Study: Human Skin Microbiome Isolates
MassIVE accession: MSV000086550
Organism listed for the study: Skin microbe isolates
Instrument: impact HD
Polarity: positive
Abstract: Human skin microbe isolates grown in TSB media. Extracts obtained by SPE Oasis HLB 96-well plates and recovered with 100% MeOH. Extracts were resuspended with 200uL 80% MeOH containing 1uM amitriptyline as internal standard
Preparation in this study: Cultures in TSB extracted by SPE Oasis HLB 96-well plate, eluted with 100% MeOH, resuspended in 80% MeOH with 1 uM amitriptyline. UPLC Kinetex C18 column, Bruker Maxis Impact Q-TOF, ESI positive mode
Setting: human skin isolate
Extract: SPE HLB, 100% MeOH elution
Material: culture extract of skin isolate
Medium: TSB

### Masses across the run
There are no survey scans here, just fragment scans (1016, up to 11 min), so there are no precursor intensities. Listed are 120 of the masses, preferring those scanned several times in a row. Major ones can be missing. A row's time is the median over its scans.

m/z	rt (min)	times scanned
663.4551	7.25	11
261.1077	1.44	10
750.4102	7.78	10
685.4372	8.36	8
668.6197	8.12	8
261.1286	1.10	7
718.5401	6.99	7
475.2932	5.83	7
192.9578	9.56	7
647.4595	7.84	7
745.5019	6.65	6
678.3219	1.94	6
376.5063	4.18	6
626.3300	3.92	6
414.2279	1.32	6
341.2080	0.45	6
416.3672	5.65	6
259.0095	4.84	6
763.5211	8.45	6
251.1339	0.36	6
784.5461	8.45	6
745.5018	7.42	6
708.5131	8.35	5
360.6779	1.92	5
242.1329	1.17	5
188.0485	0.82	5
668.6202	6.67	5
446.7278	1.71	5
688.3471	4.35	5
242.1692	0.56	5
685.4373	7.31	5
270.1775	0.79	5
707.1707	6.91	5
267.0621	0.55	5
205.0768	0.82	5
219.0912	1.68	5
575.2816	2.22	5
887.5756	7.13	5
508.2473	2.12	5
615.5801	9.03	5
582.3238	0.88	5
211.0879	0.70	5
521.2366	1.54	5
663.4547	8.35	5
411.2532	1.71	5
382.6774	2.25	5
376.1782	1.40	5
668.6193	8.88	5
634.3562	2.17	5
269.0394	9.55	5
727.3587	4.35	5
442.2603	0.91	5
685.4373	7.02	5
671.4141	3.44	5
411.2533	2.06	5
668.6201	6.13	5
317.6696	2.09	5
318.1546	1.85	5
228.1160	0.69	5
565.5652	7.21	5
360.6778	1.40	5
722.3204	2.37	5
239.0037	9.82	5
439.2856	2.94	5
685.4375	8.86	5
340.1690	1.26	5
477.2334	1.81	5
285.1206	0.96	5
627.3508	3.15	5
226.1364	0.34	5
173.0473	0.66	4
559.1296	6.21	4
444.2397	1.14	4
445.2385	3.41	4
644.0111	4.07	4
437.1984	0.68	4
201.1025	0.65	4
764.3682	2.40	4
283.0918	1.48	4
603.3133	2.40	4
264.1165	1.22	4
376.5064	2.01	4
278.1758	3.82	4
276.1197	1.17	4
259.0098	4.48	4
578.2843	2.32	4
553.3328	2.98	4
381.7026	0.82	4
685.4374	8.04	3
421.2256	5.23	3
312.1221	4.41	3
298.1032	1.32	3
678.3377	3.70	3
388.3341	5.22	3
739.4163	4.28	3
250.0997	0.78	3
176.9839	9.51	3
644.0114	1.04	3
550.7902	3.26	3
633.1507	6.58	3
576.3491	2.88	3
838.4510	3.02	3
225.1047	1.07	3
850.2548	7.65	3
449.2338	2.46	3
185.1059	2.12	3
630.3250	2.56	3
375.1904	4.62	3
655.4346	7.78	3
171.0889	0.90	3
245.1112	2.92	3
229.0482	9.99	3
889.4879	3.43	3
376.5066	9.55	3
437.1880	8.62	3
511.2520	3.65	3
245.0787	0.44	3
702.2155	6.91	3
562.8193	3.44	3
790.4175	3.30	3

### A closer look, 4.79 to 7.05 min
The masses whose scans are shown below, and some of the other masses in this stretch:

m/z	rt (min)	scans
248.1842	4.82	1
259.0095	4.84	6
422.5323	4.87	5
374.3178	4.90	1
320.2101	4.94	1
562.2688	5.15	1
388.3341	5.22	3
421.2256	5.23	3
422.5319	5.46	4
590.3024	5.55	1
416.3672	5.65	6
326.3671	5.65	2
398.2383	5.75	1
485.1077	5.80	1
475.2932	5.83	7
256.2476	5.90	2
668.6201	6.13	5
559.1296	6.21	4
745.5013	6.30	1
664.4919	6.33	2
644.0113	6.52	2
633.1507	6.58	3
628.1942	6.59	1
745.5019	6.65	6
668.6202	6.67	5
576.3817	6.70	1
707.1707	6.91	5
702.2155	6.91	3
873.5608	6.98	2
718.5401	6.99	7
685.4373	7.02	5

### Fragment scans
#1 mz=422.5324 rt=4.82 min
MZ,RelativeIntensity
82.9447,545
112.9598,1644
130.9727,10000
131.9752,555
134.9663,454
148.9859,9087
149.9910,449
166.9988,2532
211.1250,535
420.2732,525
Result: Reads as inorganic or metal-containing ion. Estimated probability 0.80.

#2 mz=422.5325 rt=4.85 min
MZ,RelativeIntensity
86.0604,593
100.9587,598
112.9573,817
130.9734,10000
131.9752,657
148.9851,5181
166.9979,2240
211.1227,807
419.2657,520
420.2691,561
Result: Reads as inorganic or metal-containing ion. Estimated probability 0.80.

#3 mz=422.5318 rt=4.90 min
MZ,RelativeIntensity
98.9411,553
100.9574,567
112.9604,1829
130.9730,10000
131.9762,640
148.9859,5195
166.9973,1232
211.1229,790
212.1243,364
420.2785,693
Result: Reads as inorganic or metal-containing ion. Estimated probability 0.80.

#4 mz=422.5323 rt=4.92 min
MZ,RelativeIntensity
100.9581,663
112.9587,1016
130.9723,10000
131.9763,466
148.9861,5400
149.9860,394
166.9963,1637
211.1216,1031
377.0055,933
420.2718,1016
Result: Reads as inorganic or metal-containing ion. Estimated probability 0.80.

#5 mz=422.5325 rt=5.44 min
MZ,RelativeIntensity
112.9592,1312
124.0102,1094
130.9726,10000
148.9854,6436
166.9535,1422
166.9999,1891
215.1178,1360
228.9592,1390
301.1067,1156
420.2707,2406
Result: Reads as inorganic or metal-containing ion. Estimated probability 0.80.

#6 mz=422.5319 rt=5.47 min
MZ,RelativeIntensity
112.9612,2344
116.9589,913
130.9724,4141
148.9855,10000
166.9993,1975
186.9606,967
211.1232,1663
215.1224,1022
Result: Reads as inorganic or metal-containing ion. Estimated probability 0.80.

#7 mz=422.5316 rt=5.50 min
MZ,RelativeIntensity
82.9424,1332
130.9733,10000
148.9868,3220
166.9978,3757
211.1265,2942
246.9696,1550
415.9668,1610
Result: Reads as inorganic or metal-containing ion. Estimated probability 0.80.

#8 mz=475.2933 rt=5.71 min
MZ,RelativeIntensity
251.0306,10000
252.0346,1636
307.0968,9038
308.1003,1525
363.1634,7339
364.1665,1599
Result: Best ion formula, uncertain: C26H35N8O+. This ion alone may not settle the call. Much of the strong signal is not assigned to this ion.

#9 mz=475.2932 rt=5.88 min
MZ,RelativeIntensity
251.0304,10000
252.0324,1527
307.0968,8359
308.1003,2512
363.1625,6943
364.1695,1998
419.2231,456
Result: Best ion formula, uncertain: C26H35N8O+. This ion alone may not settle the call. Much of the strong signal is not assigned to this ion.

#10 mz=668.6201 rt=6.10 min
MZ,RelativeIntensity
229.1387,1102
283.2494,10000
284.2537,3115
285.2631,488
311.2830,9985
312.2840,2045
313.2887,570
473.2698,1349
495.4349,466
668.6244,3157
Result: Best ion formula, uncertain: C41H82NO5+. The call may need more than this one scan.

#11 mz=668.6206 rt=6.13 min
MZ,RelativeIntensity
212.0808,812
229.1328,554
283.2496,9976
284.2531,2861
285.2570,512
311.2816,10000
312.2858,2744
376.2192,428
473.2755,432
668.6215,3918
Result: Best ion formula, uncertain: C41H82NO5+. The call may need more than this one scan. Estimated probability 0.55.

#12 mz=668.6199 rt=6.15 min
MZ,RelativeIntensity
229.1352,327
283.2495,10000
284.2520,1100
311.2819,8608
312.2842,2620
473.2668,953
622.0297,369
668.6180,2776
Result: Best ion formula, uncertain: C41H82NO5+. The call may need more than this one scan.

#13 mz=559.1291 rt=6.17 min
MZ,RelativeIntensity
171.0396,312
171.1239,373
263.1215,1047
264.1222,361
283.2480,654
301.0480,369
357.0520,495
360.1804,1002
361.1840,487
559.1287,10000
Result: Best ion formula, uncertain: C26H25ClN6NaO3S+. This scan alone may not settle the call. Estimated probability 0.69.
Peak formulas, by exact mass:
  171.1239 = C7H15N4O+
  263.1215 = C14H19N2OS+
  559.1287 = precursor
Candidates for C26H25ClN6O3S [M+Na]+, with the chance of each:
  N#CCCN(C1CCCC1)S(=O)(=O)c1ccc(Nc2ncc3c(n2)-c2ccc(Cl)cc2NC(=O)C3)cc1 8%
  [C-]#[N+]CCN(C1CCCC1)S(=O)(=O)c1ccc(Nc2ncc3c(n2)-c2ccc(Cl)cc2NC(=O)C3)cc1 3%
  none of these 89%

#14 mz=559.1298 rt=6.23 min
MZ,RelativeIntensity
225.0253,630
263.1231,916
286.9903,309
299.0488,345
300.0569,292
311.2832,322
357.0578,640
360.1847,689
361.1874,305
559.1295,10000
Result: Best ion formula, uncertain: C26H25ClN6NaO3S+. This scan alone may not settle the call. Estimated probability 0.69.
Candidates for C26H25ClN6O3S [M+Na]+, with the chance of each:
  N#CCCN(C1CCCC1)S(=O)(=O)c1ccc(Nc2ncc3c(n2)-c2ccc(Cl)cc2NC(=O)C3)cc1 8%
  [C-]#[N+]CCN(C1CCCC1)S(=O)(=O)c1ccc(Nc2ncc3c(n2)-c2ccc(Cl)cc2NC(=O)C3)cc1 3%
  none of these 89%

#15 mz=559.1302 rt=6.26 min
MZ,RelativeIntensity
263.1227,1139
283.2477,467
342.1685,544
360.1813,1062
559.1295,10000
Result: Best ion formula, uncertain: C26H25ClN6NaO3S+. This scan alone may not settle the call. Estimated probability 0.69.
Peak formulas, by exact mass:
  342.1685 = C19H21N5Na+
  360.1813 = C21H22N5O+
  559.1295 = precursor
Candidates for C26H25ClN6O3S [M+Na]+, with the chance of each:
  N#CCCN(C1CCCC1)S(=O)(=O)c1ccc(Nc2ncc3c(n2)-c2ccc(Cl)cc2NC(=O)C3)cc1 8%
  [C-]#[N+]CCN(C1CCCC1)S(=O)(=O)c1ccc(Nc2ncc3c(n2)-c2ccc(Cl)cc2NC(=O)C3)cc1 3%
  none of these 89%

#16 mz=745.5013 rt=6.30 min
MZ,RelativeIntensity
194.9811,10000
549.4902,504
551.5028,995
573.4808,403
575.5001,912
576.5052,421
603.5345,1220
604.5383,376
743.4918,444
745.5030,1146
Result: Best ion formula, uncertain: C38H75NaO10P+.
Peak formulas, by exact mass:
  575.5001 = C35H68NaO4+
  745.5030 = precursor

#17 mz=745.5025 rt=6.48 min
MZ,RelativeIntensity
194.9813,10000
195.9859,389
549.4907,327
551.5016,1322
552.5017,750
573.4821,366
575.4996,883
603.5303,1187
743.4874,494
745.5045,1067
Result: Best ion formula, uncertain: C38H75NaO10P+.
Peak formulas, by exact mass:
  575.4996 = C35H68NaO4+
  603.5303 = C37H72NaO4+
  745.5045 = precursor

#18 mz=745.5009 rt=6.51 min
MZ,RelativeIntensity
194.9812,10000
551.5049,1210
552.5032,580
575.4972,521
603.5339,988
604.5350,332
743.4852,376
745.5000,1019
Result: Best ion formula, uncertain: C38H75NaO10P+.
Peak formulas, by exact mass:
  551.5049 = C35H67O4+
  603.5339 = C37H72NaO4+
  745.5000 = precursor

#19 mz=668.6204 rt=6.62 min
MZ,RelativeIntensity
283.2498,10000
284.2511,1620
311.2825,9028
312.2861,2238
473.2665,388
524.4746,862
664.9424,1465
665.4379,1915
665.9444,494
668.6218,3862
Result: Best ion formula, uncertain: C41H82NO5+. This scan alone may not settle the call. Estimated probability 0.75.

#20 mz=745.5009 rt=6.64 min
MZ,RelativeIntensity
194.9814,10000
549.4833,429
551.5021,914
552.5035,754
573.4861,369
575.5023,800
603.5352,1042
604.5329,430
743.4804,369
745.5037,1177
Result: Best ion formula, uncertain: C38H75NaO10P+.

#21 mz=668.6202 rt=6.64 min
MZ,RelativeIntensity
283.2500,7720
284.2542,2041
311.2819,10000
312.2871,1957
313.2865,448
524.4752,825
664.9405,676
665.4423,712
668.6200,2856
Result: Best ion formula, uncertain: C41H82NO5+. This scan alone may not settle the call. Estimated probability 0.75.

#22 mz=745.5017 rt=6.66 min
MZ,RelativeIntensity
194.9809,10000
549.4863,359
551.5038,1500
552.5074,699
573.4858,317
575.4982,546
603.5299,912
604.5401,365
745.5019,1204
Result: Best ion formula, uncertain: C38H75NaO10P+. This ion alone may not settle the call. Estimated probability 0.66.
Peak formulas, by exact mass:
  551.5038 = C35H67O4+
  745.5019 = precursor

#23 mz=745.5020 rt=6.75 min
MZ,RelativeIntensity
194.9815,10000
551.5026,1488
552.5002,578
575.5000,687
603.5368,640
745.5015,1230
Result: Best ion formula, uncertain: C38H75NaO10P+.
Peak formulas, by exact mass:
  575.5000 = C35H68NaO4+
  745.5015 = precursor

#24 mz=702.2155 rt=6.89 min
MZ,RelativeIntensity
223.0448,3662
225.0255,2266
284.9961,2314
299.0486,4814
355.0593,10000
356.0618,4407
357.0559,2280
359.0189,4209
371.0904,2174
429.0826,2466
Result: Ranked ion formulas (unconfirmed): C32H36N3O15+ 0.31. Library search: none.

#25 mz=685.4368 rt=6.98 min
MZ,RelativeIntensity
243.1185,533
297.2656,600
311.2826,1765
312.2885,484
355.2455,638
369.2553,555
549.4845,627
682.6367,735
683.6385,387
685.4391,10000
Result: Composition C42H63NaO4P+; not identified further. This ion alone may not settle the call.

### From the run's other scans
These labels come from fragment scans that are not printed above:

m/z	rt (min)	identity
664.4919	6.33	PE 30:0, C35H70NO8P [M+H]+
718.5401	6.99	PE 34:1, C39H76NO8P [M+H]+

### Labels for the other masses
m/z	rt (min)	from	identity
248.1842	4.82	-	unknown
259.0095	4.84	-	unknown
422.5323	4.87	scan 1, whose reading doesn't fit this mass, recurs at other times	unknown (perhaps background, or a peak's tail)
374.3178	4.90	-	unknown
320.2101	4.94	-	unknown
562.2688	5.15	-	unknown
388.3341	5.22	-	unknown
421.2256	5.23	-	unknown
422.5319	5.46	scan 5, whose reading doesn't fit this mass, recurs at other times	unknown (perhaps background, or a peak's tail)
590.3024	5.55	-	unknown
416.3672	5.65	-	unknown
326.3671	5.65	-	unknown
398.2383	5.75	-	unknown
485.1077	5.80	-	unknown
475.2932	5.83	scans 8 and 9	tentatively C26H35N8O+ (the spectrum may be mixed)
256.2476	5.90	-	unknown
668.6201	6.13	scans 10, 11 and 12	tentatively C41H82NO5+
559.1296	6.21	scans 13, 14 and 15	tentatively C26H25ClN6NaO3S+
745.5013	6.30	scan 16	tentatively C38H75NaO10P+
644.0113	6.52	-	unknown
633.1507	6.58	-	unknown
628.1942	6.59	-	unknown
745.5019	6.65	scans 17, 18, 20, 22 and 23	tentatively C38H75NaO10P+
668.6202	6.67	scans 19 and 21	tentatively C41H82NO5+
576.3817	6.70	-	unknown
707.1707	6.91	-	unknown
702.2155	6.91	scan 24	unknown
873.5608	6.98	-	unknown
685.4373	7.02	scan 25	probably C42H63NaO4P+